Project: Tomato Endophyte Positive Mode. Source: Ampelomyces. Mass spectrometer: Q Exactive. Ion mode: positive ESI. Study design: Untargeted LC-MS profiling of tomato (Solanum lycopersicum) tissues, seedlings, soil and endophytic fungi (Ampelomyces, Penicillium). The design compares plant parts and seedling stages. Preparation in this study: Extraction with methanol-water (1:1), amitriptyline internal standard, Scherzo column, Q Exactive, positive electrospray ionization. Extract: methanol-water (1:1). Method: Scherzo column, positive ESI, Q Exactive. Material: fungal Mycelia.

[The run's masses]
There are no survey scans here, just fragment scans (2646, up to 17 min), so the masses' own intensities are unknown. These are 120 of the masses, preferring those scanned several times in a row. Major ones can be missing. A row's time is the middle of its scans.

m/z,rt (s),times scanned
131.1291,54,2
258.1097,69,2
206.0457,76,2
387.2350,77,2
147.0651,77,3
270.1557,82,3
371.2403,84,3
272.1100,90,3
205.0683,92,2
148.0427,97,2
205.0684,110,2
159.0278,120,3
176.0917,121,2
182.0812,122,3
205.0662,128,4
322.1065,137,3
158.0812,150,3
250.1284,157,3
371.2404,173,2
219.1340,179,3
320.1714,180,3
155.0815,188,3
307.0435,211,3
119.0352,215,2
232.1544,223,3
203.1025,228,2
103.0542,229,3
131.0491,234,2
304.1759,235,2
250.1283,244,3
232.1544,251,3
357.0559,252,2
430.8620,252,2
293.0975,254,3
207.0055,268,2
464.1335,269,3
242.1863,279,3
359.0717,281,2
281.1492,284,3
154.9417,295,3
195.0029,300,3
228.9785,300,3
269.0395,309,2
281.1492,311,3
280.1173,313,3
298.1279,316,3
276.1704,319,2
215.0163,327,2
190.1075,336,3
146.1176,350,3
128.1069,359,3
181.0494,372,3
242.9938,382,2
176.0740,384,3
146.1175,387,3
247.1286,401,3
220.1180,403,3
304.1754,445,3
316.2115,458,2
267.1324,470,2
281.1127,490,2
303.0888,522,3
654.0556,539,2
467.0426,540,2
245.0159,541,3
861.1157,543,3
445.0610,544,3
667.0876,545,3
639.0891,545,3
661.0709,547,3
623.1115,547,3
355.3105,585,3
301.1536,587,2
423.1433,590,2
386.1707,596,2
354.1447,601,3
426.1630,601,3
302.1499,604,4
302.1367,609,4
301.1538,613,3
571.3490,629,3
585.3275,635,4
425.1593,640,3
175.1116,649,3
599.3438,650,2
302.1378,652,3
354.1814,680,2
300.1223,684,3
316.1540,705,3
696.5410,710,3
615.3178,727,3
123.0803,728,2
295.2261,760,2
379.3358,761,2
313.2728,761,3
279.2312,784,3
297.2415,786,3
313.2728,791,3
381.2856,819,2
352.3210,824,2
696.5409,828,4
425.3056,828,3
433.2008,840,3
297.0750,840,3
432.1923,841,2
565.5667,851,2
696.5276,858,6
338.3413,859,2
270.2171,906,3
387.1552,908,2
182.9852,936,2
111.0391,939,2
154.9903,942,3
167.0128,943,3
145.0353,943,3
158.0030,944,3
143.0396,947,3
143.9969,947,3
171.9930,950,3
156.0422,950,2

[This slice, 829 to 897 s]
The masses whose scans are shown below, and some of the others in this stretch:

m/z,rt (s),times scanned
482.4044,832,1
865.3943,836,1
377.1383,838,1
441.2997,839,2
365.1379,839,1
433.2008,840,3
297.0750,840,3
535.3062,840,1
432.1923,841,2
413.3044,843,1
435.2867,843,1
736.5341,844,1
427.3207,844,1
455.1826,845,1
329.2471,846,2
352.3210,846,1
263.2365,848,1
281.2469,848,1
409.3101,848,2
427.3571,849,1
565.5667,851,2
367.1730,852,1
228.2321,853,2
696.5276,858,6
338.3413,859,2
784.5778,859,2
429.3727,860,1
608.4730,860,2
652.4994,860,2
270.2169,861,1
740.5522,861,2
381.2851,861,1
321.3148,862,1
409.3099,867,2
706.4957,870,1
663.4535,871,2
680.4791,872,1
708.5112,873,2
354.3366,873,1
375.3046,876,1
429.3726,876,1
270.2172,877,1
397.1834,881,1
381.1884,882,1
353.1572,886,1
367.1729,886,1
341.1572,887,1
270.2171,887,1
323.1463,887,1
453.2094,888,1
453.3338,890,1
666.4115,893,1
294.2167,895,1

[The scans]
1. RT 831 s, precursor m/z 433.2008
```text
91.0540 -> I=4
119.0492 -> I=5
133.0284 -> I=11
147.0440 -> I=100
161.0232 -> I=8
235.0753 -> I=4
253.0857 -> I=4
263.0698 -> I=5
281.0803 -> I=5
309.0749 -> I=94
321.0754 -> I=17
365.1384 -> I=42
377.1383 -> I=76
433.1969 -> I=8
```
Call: Tentatively aspulvinone H, CC(C)=CCc1cc(C=C2OC(=O)C(c3ccc(O)c(CC=C(C)C)c3)=C2O)ccc1O or a related isomer (C27H28O5, [M+H]+).
Structure candidates for C27H28O5 [M+H]+, most likely first:
aspulvinone H, CC(C)=CCc1cc(C=C2OC(=O)C(c3ccc(O)c(CC=C(C)C)c3)=C2O)ccc1O 0.24
something else 0.76
Peaks:
m/z 433.1969 C27H29O5+ precursor
m/z 377.1383 C23H21O5+
m/z 365.1384 C22H21O5+
m/z 321.0754 C19H13O5+
m/z 309.0749 C18H13O5+
m/z 281.0803 C17H13O4+
m/z 263.0698 C17H11O3+
m/z 253.0857 C16H13O3+
m/z 235.0753 C16H11O2+
m/z 161.0232 C9H5O3+
m/z 147.0440 C9H7O2+
m/z 133.0284 C8H5O2+
m/z 119.0492 C8H7O+

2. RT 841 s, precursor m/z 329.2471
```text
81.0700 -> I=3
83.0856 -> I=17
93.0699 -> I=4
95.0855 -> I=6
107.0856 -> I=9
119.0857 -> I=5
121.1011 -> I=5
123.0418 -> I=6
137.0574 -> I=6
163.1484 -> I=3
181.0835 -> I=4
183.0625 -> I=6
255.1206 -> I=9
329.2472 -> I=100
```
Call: Best ion formula, uncertain: C22H33O2+.
Peaks:
m/z 329.2472 C22H33O2+ precursor
m/z 163.1484 C12H19+
m/z 121.1011 C9H13+
m/z 119.0857 C9H11+
m/z 107.0856 C8H11+
m/z 95.0855 C7H11+
m/z 93.0699 C7H9+
m/z 83.0856 C6H11+
m/z 81.0700 C6H9+

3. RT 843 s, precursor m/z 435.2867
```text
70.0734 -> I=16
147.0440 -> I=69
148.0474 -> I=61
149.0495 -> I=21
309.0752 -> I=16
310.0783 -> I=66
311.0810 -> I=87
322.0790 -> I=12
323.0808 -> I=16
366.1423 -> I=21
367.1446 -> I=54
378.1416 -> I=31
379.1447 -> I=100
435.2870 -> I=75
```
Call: Composition C27H40NaO3+; not identified further. This ion alone may not settle the call. Much of the strong signal is not assigned to this ion.

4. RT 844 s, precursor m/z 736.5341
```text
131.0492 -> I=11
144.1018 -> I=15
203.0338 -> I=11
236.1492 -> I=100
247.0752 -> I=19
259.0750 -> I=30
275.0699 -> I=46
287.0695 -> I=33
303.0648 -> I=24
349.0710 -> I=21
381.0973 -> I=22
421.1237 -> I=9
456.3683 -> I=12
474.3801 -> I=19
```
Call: Tentatively the lipid HexCer 34:2;O3 (C40H75NO9, [M+Na]+). This ion alone may not settle the call.
Peaks:
m/z 474.3801 C26H52NO6+
m/z 456.3683 C26H50NO5+
m/z 247.0752 C17H11O2+
m/z 236.1492 C10H22NO5+
m/z 203.0338 C11H7O4+
m/z 144.1018 C7H14NO2+
m/z 131.0492 C9H7O+

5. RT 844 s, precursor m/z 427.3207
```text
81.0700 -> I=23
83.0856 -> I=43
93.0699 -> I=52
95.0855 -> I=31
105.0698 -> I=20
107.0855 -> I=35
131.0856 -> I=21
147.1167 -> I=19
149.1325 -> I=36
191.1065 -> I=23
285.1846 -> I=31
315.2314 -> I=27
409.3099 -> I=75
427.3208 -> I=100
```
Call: Composition C28H43O3+; not identified further. Likely class: Steroids and steroid derivatives.
Peaks:
m/z 427.3208 C28H43O3+ precursor
m/z 409.3099 C28H41O2+
m/z 315.2314 C21H31O2+
m/z 285.1846 C19H25O2+
m/z 191.1065 C12H15O2+
m/z 149.1325 C11H17+
m/z 147.1167 C11H15+
m/z 131.0856 C10H11+
m/z 107.0855 C8H11+
m/z 105.0698 C8H9+
m/z 95.0855 C7H11+
m/z 93.0699 C7H9+
m/z 83.0856 C6H11+
m/z 81.0700 C6H9+

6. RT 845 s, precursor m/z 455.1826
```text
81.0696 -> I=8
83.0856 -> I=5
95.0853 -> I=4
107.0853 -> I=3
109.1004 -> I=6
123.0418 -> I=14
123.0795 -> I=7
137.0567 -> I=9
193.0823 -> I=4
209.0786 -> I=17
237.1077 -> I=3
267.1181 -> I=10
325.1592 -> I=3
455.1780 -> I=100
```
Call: This mass peaks at the same time as that of scan 1, and the two masses fit one molecule, C27H28O5, as [M+H]+ there and [M+Na]+ here. Going by this scan only: Small ions: 107.0853 C8H11+, 95.0853 C7H11+, 83.0856 C6H11+, 81.0696 C6H9+. No formula scored well. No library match.

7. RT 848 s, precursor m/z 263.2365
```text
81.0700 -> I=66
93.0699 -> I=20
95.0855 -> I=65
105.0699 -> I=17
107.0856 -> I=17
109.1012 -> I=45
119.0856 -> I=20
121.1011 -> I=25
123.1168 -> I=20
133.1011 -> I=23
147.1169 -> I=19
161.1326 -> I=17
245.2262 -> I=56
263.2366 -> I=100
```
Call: Composition C18H31O+; not identified further. Likely class: Fatty Acyls.
Peaks:
m/z 263.2366 C18H31O+ precursor
m/z 245.2262 C18H29+
m/z 161.1326 C12H17+
m/z 147.1169 C11H15+
m/z 133.1011 C10H13+
m/z 123.1168 C9H15+
m/z 121.1011 C9H13+
m/z 119.0856 C9H11+
m/z 109.1012 C8H13+
m/z 107.0856 C8H11+
m/z 105.0699 C8H9+
m/z 95.0855 C7H11+
m/z 93.0699 C7H9+
m/z 81.0700 C6H9+

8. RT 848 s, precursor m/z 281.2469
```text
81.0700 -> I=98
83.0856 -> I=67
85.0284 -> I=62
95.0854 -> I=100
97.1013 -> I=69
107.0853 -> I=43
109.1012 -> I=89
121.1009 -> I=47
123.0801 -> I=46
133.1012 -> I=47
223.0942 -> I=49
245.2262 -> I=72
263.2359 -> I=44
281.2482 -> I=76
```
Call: Composition C18H33O2+; not identified further. Likely class: Fatty Acyls.
Peaks:
m/z 281.2482 C18H33O2+ precursor
m/z 263.2359 C18H31O+
m/z 245.2262 C18H29+
m/z 133.1012 C10H13+
m/z 123.0801 C8H11O+
m/z 121.1009 C9H13+
m/z 109.1012 C8H13+
m/z 107.0853 C8H11+
m/z 97.1013 C7H13+
m/z 95.0854 C7H11+
m/z 85.0284 C4H5O2+
m/z 83.0856 C6H11+
m/z 81.0700 C6H9+

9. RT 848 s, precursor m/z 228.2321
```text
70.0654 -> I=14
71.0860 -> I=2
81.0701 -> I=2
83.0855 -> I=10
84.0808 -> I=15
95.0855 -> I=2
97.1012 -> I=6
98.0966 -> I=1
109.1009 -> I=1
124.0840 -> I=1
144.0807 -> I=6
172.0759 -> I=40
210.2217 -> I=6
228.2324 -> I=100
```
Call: C14H30NO+; most likely C14H29NO as [M+H]+. No structure assigned.
Structure candidates for C14H29NO [M+H]+, most likely first:
N-tetradecylidenehydroxylamine, CCCCCCCCCCCCCC=NO 0.14
something else 0.86
Peaks:
m/z 228.2324 C14H30NO+ precursor
m/z 210.2217 C14H28N+
m/z 97.1012 C7H13+
m/z 95.0855 C7H11+
m/z 84.0808 C5H10N+
m/z 83.0855 C6H11+
m/z 81.0701 C6H9+
m/z 70.0654 C4H8N+

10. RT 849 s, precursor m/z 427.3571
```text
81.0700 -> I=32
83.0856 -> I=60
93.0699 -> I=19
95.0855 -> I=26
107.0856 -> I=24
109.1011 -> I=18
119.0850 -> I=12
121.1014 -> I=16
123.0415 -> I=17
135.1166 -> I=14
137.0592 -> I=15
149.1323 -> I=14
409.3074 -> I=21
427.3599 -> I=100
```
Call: Ranked ion formulas (unconfirmed): C29H47O2+ 0.82. If C29H47O2+: peaks explained: 149.1323 C11H17+, 137.0592 C8H9O2+, 135.1166 C10H15+, 121.1014 C9H13+, 119.0850 C9H11+, 109.1011 C8H13+, 107.0856 C8H11+, 95.0855 C7H11+, 93.0699 C7H9+, 83.0856 C6H11+, 81.0700 C6H9+. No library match.

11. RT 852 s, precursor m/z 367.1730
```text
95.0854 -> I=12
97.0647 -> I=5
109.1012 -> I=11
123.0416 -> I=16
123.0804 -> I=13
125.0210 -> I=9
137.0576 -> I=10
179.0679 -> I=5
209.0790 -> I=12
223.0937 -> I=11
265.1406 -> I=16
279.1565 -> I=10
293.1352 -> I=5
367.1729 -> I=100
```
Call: C17H28NaO7+; most likely C17H28O7 as [M+Na]+. No structure assigned.
Peaks:
m/z 367.1729 C17H28NaO7+ precursor
m/z 293.1352 C14H22NaO5+
m/z 279.1565 C14H24NaO4+
m/z 265.1406 C13H22NaO4+
m/z 223.0937 C10H16NaO4+
m/z 209.0790 C9H14NaO4+
m/z 179.0679 C8H12NaO3+
m/z 137.0576 C6H10NaO2+
m/z 125.0210 C4H6NaO3+
m/z 123.0804 C8H11O+
m/z 123.0416 C5H8NaO2+
m/z 109.1012 C8H13+
m/z 97.0647 C6H9O+
m/z 95.0854 C7H11+

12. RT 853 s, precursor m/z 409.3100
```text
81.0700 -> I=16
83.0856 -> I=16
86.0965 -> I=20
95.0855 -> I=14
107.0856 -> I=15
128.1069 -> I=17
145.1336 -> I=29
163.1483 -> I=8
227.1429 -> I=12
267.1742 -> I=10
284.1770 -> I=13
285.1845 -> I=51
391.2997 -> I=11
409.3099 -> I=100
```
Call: Losses from the precursor: H2O to 391.2997. Small ions: 163.1483 C12H19+, 145.1336 C7H17N2O+, 128.1069 C7H14NO+, 107.0856 C8H11+, 95.0855 C7H11+, 86.0965 C5H12N+, 83.0856 C6H11+, 81.0700 C6H9+. No formula scored well. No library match.

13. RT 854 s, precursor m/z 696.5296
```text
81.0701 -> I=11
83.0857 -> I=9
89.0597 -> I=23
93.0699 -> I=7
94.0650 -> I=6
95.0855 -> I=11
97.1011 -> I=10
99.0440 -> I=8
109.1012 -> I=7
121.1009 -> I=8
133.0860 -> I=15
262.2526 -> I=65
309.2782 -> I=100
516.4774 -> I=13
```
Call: Small ions: 133.0860 C6H13O3+, 121.1009 C9H13+, 109.1012 C8H13+, 99.0440 C5H7O2+, 97.1011 C7H13+, 95.0855 C7H11+, 94.0650 C6H8N+, 93.0699 C7H9+, 89.0597 C4H9O2+, 83.0857 C6H11+, 81.0701 C6H9+. No formula scored well. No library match.

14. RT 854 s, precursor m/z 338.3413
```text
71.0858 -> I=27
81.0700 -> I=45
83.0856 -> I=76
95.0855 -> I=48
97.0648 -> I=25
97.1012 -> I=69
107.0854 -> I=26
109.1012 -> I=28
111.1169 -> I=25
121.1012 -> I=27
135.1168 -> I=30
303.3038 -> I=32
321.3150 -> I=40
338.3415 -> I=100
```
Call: C22H44NO+; most likely C22H43NO as [M+H]+. No structure assigned. Likely class: Fatty Acyls.
Peaks:
m/z 338.3415 C22H44NO+ precursor
m/z 321.3150 C22H41O+
m/z 303.3038 C22H39+
m/z 135.1168 C10H15+
m/z 121.1012 C9H13+
m/z 111.1169 C8H15+
m/z 109.1012 C8H13+
m/z 107.0854 C8H11+
m/z 97.1012 C7H13+
m/z 97.0648 C6H9O+
m/z 95.0855 C7H11+
m/z 83.0856 C6H11+
m/z 81.0700 C6H9+
m/z 71.0858 C5H11+

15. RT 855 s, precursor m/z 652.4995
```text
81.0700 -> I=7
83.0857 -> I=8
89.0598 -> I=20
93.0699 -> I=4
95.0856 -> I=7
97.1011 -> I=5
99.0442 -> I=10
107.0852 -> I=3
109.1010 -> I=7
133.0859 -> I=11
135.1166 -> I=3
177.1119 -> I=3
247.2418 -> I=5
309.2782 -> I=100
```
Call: Tentatively CCCCCCCCC=CCCCCCCCC(=O)OCCOCCOCCOCCOCCOCCOCCOCCO or a related isomer (C34H66O10, [M+NH4]+). Likely class: Fatty Acyls.
Peaks:
m/z 309.2782 C20H37O2+
m/z 247.2418 C18H31+
m/z 109.1010 C8H13+
m/z 99.0442 C5H7O2+
m/z 97.1011 C7H13+
m/z 95.0856 C7H11+
m/z 93.0699 C7H9+
m/z 83.0857 C6H11+
m/z 81.0700 C6H9+

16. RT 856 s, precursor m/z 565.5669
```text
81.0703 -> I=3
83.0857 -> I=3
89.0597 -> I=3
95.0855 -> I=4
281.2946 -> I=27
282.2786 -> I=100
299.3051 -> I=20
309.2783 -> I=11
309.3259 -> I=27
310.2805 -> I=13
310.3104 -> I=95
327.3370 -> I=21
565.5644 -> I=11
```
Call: Likely N-[2-(hexadecanoylamino)ethyl]octadecanamide, CCCCCCCCCCCCCCCCCC(=O)NCCNC(=O)CCCCCCCCCCCCCCC or a close isomer (C36H72N2O2, [M+H]+).
Peaks:
m/z 565.5644 C36H73N2O2+ precursor
m/z 327.3370 C20H43N2O+
m/z 310.3104 C20H40NO+
m/z 309.3259 C20H41N2+
m/z 309.2783 C20H37O2+
m/z 299.3051 C18H39N2O+
m/z 282.2786 C18H36NO+
m/z 281.2946 C18H37N2+

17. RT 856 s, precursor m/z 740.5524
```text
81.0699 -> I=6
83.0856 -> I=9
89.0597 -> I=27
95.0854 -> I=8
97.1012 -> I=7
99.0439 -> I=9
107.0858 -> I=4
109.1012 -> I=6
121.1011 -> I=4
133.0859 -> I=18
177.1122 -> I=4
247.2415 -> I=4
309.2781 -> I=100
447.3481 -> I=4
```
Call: C38H78NO12+; most likely C38H74O12 as [M+NH4]+. No structure assigned. Likely class: Fatty Acyls.
Structure candidates for C38H74O12 [M+NH4]+, most likely first:
CCCCCCCCC=CCCCCCCCC(=O)OCCOCCOCCOCCOCCOCCOCCOCCOCCOCCO (in silico) 0.22
something else 0.78
Peaks:
m/z 309.2781 C20H37O2+
m/z 133.0859 C6H13O3+
m/z 109.1012 C8H13+
m/z 99.0439 C5H7O2+
m/z 97.1012 C7H13+
m/z 95.0854 C7H11+
m/z 89.0597 C4H9O2+
m/z 83.0856 C6H11+
m/z 81.0699 C6H9+

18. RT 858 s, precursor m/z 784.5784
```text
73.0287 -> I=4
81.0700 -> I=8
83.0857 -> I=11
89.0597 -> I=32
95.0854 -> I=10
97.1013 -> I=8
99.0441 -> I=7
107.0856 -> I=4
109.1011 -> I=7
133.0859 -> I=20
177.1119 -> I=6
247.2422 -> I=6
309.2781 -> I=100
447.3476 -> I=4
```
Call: C40H82NO13+; most likely C40H78O13 as [M+NH4]+. No structure assigned.
Structure candidates for C40H78O13 [M+NH4]+, most likely first:
CCCCCCCCC=CCCCCCCCC(=O)OCCOCCOCCOCCOCCOCCOCCOCCOCCOCCOCCO (in silico) 0.20
something else 0.80
Peaks:
m/z 309.2781 C20H37O2+
m/z 247.2422 C18H31+
m/z 177.1119 C8H17O4+
m/z 133.0859 C6H13O3+
m/z 109.1011 C8H13+
m/z 99.0441 C5H7O2+
m/z 97.1013 C7H13+
m/z 95.0854 C7H11+
m/z 89.0597 C4H9O2+
m/z 83.0857 C6H11+
m/z 81.0700 C6H9+
m/z 73.0287 C3H5O2+

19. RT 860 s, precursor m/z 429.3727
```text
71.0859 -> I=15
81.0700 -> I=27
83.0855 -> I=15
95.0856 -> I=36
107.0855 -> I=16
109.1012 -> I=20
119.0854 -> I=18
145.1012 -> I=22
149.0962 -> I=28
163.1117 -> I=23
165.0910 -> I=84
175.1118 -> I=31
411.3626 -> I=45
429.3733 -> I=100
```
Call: C29H49O2+; most likely C29H48O2 as [M+H]+. No structure assigned. Likely class: Steroids and steroid derivatives.
Structure candidates for C29H48O2 [M+H]+, most likely first:
CCC(CCC(C)C1CCC2C3C(=O)C=C4CC(O)CCC4(C)C3CCC12C)C(C)C 0.45
Stigmastane-3,6-dione, CCC(CCC(C)C1CCC2C3CC(=O)C4CC(=O)CCC4(C)C3CCC12C)C(C)C 0.17
1alpha-Hydroxyvitamin D5, C=C1C(=CC=C2CCCC3(C)C2CCC3C(C)CCC(CC)C(C)C)CC(O)CC1O 0.07
CCC(CCC(C)C1CCC2C3C(=O)C(=O)C4CCCCC4(C)C3CCC12C)C(C)C 0.07
something else 0.24
Peaks:
m/z 429.3733 C29H49O2+ precursor
m/z 411.3626 C29H47O+
m/z 175.1118 C12H15O+
m/z 165.0910 C10H13O2+
m/z 163.1117 C11H15O+
m/z 149.0962 C10H13O+
m/z 145.1012 C11H13+
m/z 119.0854 C9H11+
m/z 109.1012 C8H13+
m/z 107.0855 C8H11+
m/z 95.0856 C7H11+
m/z 83.0855 C6H11+
m/z 81.0700 C6H9+
m/z 71.0859 C5H11+

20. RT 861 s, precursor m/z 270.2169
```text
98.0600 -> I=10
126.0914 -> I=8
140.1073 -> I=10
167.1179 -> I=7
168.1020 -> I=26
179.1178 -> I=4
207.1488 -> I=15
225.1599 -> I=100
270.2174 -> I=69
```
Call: C14H28N3O2+; most likely C14H27N3O2 as [M+H]+. No structure assigned.
Peaks:
m/z 270.2174 C14H28N3O2+ precursor
m/z 225.1599 C12H21N2O2+
m/z 207.1488 C12H19N2O+
m/z 168.1020 C9H14NO2+
m/z 167.1179 C9H15N2O+
m/z 140.1073 C8H14NO+
m/z 126.0914 C7H12NO+
m/z 98.0600 C5H8NO+

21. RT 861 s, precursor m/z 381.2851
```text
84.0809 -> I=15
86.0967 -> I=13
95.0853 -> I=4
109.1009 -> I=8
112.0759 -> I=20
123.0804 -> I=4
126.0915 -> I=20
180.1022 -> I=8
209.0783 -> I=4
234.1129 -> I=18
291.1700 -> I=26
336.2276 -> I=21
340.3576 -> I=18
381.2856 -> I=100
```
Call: Best ion formula, uncertain: C20H37N4O3+. A better scan would help confirm this.
Structure candidates for C20H36N4O3 [M+H]+, most likely first:
CCCCN1C(=O)C(CC(=O)NCCCN(C)C)CC(C(=O)N(C)C)=C1C 0.37
something else 0.63
Peaks:
m/z 381.2856 C20H37N4O3+ precursor
m/z 336.2276 C18H30N3O3+
m/z 180.1022 C10H14NO2+
m/z 126.0915 C7H12NO+
m/z 123.0804 C8H11O+
m/z 112.0759 C6H10NO+
m/z 109.1009 C8H13+
m/z 95.0853 C7H11+
m/z 86.0967 C5H12N+
m/z 84.0809 C5H10N+

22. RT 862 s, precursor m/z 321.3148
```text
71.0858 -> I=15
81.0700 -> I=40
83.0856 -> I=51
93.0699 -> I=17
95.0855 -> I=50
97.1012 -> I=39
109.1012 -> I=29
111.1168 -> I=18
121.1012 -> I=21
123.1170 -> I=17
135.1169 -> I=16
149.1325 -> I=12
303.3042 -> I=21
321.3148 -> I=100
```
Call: Appears at about the same time as scan 14, and the two masses fit one molecule, C22H43NO, as [M+H]+ there and [M+H-NH3]+ here. The ion is then C22H41O+.
Peaks:
m/z 321.3148 C22H41O+ precursor
m/z 303.3042 C22H39+
m/z 149.1325 C11H17+
m/z 135.1169 C10H15+
m/z 123.1170 C9H15+
m/z 121.1012 C9H13+
m/z 111.1168 C8H15+
m/z 109.1012 C8H13+
m/z 97.1012 C7H13+
m/z 95.0855 C7H11+
m/z 93.0699 C7H9+
m/z 83.0856 C6H11+
m/z 81.0700 C6H9+
m/z 71.0858 C5H11+

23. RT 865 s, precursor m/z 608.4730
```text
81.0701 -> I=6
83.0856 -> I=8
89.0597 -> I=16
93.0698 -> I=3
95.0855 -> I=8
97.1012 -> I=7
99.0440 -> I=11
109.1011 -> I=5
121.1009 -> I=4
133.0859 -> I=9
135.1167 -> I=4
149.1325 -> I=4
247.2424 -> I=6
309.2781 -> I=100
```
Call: C32H66NO9+; most likely C32H62O9 as [M+NH4]+. No structure assigned. Likely class: Fatty Acyls.
Structure candidates for C32H62O9 [M+NH4]+, most likely first:
CCCCCCCCC=CCCCCCCCC(=O)OCCOCCOCCOCCOCCOCCOCCO (in silico) 0.21
something else 0.79
Peaks:
m/z 309.2781 C20H37O2+
m/z 247.2424 C18H31+
m/z 121.1009 C9H13+
m/z 109.1011 C8H13+
m/z 99.0440 C5H7O2+
m/z 97.1012 C7H13+
m/z 95.0855 C7H11+
m/z 83.0856 C6H11+
m/z 81.0701 C6H9+

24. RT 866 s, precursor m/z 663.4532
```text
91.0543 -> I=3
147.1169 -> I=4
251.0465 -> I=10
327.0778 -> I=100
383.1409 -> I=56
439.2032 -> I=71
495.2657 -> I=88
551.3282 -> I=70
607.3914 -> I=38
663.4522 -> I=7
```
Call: Losses from the precursor: C4H8 to 607.3914. Ranked ion formulas (unconfirmed): C42H64O4P+ 0.69. The first would be C42H63O4P as [M+H]+. If C42H64O4P+: fragments: 607.3914 C38H56O4P+, 551.3282 C34H48O4P+, 495.2657 C30H40O4P+, 439.2032 C26H32O4P+, 383.1409 C22H24O4P+, 327.0778 C18H16O4P+, 251.0465 C12H12O4P+, 147.1169 C11H15+. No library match.

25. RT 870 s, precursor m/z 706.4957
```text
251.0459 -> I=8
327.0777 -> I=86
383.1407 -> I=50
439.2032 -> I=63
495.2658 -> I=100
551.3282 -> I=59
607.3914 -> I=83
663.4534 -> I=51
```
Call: Ranked ion formulas (unconfirmed): C44H69NO4P+ 0.11. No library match.

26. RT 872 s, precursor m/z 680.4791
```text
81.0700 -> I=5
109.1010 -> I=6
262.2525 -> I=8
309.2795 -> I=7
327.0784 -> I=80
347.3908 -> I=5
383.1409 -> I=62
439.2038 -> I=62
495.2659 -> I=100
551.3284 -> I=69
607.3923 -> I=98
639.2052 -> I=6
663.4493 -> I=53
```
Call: Tentatively Tris(2,4-di-tert-butylphenyl)phosphate, CC(C)(C)c1ccc(OP(=O)(Oc2ccc(C(C)(C)C)cc2C(C)(C)C)Oc2ccc(C(C)(C)C)cc2C(C)(C)C)c(C(C)(C)C)c1 (C42H63O4P, [M+NH4]+). Likely class: Organic phosphoric acids and derivatives.
Structure candidates for C42H63O4P [M+NH4]+, most likely first:
Tris(2,4-di-tert-butylphenyl)phosphate, CC(C)(C)c1ccc(OP(=O)(Oc2ccc(C(C)(C)C)cc2C(C)(C)C)Oc2ccc(C(C)(C)C)cc2C(C)(C)C)c(C(C)(C)C)c1 0.66
something else 0.34
Peaks:
m/z 607.3923 C38H56O4P+
m/z 551.3284 C34H48O4P+
m/z 495.2659 C30H40O4P+
m/z 439.2038 C26H32O4P+
m/z 383.1409 C22H24O4P+
m/z 327.0784 C18H16O4P+
m/z 262.2525 C18H32N+
m/z 109.1010 C8H13+
m/z 81.0700 C6H9+

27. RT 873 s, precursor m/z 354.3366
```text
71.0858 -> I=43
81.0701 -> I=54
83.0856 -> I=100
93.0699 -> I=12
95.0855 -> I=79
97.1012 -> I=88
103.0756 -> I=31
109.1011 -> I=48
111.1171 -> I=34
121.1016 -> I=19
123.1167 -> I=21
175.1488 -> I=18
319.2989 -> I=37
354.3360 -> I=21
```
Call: Composition C22H44NO2+; not identified further.
Peaks:
m/z 354.3360 C22H44NO2+ precursor
m/z 319.2989 C22H39O+
m/z 175.1488 C13H19+
m/z 123.1167 C9H15+
m/z 121.1016 C9H13+
m/z 111.1171 C8H15+
m/z 109.1011 C8H13+
m/z 103.0756 C5H11O2+
m/z 97.1012 C7H13+
m/z 95.0855 C7H11+
m/z 93.0699 C7H9+
m/z 83.0856 C6H11+
m/z 81.0701 C6H9+
m/z 71.0858 C5H11+

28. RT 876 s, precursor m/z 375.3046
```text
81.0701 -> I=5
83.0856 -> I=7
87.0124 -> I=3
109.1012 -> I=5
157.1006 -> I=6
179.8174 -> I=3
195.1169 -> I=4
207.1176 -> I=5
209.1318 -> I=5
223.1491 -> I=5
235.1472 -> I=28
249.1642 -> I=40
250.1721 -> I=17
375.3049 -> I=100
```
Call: Composition C28H39+; not identified further.
Peaks:
m/z 375.3049 C28H39+ precursor
m/z 250.1721 C19H22+•
m/z 249.1642 C19H21+
m/z 235.1472 C18H19+
m/z 223.1491 C17H19+
m/z 209.1318 C16H17+
m/z 207.1176 C16H15+
m/z 195.1169 C15H15+
m/z 157.1006 C12H13+
m/z 109.1012 C8H13+
m/z 83.0856 C6H11+
m/z 81.0701 C6H9+

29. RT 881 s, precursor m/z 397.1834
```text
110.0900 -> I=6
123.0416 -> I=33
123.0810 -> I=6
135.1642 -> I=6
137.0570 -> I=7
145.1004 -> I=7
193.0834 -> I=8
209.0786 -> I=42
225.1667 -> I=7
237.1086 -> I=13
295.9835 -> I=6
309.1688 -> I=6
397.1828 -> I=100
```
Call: Best ion formula, uncertain: C18H30NaO8+.
Structure candidates for C18H30O8 [M+Na]+, most likely first:
tetraethyl hexane-1,1,6,6-tetracarboxylate, CCOC(=O)C(CCCCC(C(=O)OCC)C(=O)OCC)C(=O)OCC 0.29
something else 0.71
Peaks:
m/z 397.1828 C18H30NaO8+ precursor
m/z 309.1688 C17H25O5+
m/z 209.0786 C9H14NaO4+
m/z 193.0834 C9H14NaO3+
m/z 145.1004 C11H13+
m/z 137.0570 C6H10NaO2+
m/z 123.0810 C8H11O+
m/z 123.0416 C5H8NaO2+

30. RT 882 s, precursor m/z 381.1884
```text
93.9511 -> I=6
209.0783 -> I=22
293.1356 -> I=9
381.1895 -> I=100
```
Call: Best ion formula, uncertain: C18H30NaO7+.
Peaks:
m/z 381.1895 C18H30NaO7+ precursor
m/z 293.1356 C14H22NaO5+
m/z 209.0783 C9H14NaO4+

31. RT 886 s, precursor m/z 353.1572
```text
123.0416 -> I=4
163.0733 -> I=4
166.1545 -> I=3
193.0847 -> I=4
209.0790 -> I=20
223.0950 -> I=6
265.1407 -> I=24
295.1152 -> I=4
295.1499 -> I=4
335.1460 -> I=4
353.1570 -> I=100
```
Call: C16H26NaO7+; most likely C16H26O7 as [M+Na]+. No structure assigned. A better scan would help confirm this.
Peaks:
m/z 353.1570 C16H26NaO7+ precursor
m/z 335.1460 C16H24NaO6+
m/z 295.1152 C13H20NaO6+
m/z 265.1407 C13H22NaO4+
m/z 223.0950 C10H16NaO4+
m/z 209.0790 C9H14NaO4+
m/z 163.0733 C8H12NaO2+
m/z 123.0416 C5H8NaO2+

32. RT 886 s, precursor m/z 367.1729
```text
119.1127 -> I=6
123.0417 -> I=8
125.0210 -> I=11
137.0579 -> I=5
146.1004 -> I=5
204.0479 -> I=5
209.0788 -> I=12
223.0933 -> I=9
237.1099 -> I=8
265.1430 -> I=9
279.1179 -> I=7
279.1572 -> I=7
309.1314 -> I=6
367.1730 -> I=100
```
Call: Best ion formula, uncertain: C17H28NaO7+. A better scan would help confirm this.
Peaks:
m/z 367.1730 C17H28NaO7+ precursor
m/z 309.1314 C14H22NaO6+
m/z 279.1572 C14H24NaO4+
m/z 265.1430 C15H21O4+
m/z 237.1099 C11H18NaO4+
m/z 223.0933 C10H16NaO4+
m/z 209.0788 C9H14NaO4+
m/z 137.0579 C6H10NaO2+
m/z 125.0210 C4H6NaO3+
m/z 123.0417 C5H8NaO2+

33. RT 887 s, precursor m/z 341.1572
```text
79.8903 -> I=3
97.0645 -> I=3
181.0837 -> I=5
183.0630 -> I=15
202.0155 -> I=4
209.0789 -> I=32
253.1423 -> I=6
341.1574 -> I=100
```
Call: C15H26NaO7+; most likely C15H26O7 as [M+Na]+. No structure assigned.
Peaks:
m/z 341.1574 C15H26NaO7+ precursor
m/z 209.0789 C9H14NaO4+
m/z 183.0630 C7H12NaO4+
m/z 181.0837 C8H14NaO3+
m/z 97.0645 C6H9O+

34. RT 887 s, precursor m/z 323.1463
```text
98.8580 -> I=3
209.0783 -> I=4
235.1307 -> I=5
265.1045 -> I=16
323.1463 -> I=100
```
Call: Composition C15H24NaO6+; not identified further.
Peaks:
m/z 323.1463 C15H24NaO6+ precursor
m/z 265.1045 C12H18NaO5+
m/z 235.1307 C12H20NaO3+
m/z 209.0783 C9H14NaO4+

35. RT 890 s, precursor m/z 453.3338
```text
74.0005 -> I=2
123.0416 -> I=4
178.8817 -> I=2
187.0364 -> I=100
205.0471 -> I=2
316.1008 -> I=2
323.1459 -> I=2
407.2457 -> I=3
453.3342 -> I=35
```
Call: Best ion formula, uncertain: C28H46NaO3+.
Structure candidates for C28H46O3 [M+Na]+, most likely first:
Cc1c(O)cc2c(c1C=O)OC(C)(CCCC(C)CCCC(C)CCCC(C)C)CC2 0.11
Cc1cc(O)c(C=O)c2c1OC(C)(CCCC(C)CCCC(C)CCCC(C)C)CC2 0.10
CC(=O)c1c(O)ccc2c1OC(C)(CCCC(C)CCCC(C)CCCC(C)C)CC2 0.06
CC(=O)c1cc2c(cc1O)OC(C)(CCCC(C)CCCC(C)CCCC(C)C)CC2 0.04
something else 0.69
Peaks:
m/z 453.3342 C28H46NaO3+ precursor
m/z 187.0364 C9H8NaO3+

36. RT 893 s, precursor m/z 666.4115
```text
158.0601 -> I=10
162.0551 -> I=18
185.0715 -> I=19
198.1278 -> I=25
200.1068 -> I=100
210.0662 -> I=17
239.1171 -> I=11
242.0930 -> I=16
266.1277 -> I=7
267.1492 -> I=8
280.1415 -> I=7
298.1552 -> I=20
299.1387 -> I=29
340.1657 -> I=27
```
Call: Ranked ion formulas (unconfirmed): C38H56N3O7+ 0.11. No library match.

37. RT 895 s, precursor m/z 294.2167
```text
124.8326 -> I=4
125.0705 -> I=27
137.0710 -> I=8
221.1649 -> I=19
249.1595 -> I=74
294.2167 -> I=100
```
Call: Losses from the precursor: C2H7N to 249.1595. Small ions: 137.0710 C7H9N2O+. Ranked ion formulas (unconfirmed): C16H28N3O2+ 0.26. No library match.

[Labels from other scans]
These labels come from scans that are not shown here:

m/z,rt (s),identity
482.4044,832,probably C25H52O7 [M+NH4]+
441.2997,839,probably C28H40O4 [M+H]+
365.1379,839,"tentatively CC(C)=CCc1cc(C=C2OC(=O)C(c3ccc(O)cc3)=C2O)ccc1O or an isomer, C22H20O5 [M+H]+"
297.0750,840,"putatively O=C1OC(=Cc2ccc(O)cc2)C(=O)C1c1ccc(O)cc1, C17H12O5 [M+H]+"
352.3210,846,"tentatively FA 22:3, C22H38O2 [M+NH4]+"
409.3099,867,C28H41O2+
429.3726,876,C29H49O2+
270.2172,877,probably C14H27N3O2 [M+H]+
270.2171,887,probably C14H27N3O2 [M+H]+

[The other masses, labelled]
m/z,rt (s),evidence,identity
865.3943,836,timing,probably [2M+H]+ of the molecule that gives 433.2008 (tentatively aspulvinone H or an isomer)
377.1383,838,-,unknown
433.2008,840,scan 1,"tentatively aspulvinone H or an isomer, C27H28O5 [M+H]+"
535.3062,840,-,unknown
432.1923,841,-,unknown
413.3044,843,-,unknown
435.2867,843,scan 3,probably C27H40NaO3+ (the spectrum may be mixed)
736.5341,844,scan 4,"tentatively HexCer 34:2;O3, C40H75NO9 [M+Na]+"
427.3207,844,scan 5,C28H43O3+
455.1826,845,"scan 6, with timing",probably [M+Na]+ of the molecule that gives 433.2008 (tentatively aspulvinone H or an isomer)
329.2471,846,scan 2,tentatively C22H33O2+
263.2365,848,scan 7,C18H31O+
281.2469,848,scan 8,C18H33O2+
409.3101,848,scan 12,unknown
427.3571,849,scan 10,unknown
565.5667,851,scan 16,"likely N-[2-(hexadecanoylamino)ethyl]octadecanamide or an isomer, C36H72N2O2 [M+H]+, usually a lab contaminant"
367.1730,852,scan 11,probably C17H28O7 [M+Na]+
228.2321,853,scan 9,probably C14H29NO [M+H]+
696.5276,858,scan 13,unknown
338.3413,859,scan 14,probably C22H43NO [M+H]+
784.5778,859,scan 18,probably C40H78O13 [M+NH4]+
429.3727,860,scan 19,probably C29H48O2 [M+H]+
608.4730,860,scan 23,probably C32H62O9 [M+NH4]+
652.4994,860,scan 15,"tentatively CCCCCCCCC=CCCCCCCCC(=O)OCCOCCOCCOCCOCCOCCOCCOCCO or an isomer, C34H66O10 [M+NH4]+, usually a lab contaminant"
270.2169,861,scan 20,probably C14H27N3O2 [M+H]+
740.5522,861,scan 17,probably C38H74O12 [M+NH4]+
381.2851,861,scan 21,tentatively C20H37N4O3+
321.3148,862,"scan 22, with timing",probably [M+H-NH3]+ of the molecule that gives 338.3413 (C22H43NO)
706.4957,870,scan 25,unknown
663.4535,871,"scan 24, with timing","probably [M+H]+ of the molecule that gives 680.4791 (tentatively Tris(2,4-di-tert-butylphenyl)phosphate), usually a lab contaminant"
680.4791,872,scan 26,"tentatively Tris(2,4-di-tert-butylphenyl)phosphate, C42H63O4P [M+NH4]+, usually a lab contaminant"
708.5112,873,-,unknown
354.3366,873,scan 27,C22H44NO2+
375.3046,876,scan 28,C28H39+
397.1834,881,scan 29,tentatively C18H30NaO8+
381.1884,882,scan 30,tentatively C18H30NaO7+
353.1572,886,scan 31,probably C16H26O7 [M+Na]+
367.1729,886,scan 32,tentatively C17H28NaO7+
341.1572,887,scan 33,probably C15H26O7 [M+Na]+
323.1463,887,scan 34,C15H24NaO6+
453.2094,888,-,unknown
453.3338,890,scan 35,tentatively C28H46NaO3+
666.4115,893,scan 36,unknown
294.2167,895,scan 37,unknown

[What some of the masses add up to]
- At 840 s, 3 masses probably come from one molecule, tentatively aspulvinone H or an isomer (C27H28O5): 433.2008 [M+H]+, 455.1826 [M+Na]+ and 865.3943 [2M+H]+.
- At 859 s, 2 masses probably come from one molecule, C22H43NO: 338.3413 [M+H]+ and 321.3148 [M+H-NH3]+.
- At 872 s, 2 masses probably come from one molecule, tentatively Tris(2,4-di-tert-butylphenyl)phosphate (C42H63O4P), usually a lab contaminant: 680.4791 [M+NH4]+ and 663.4535 [M+H]+.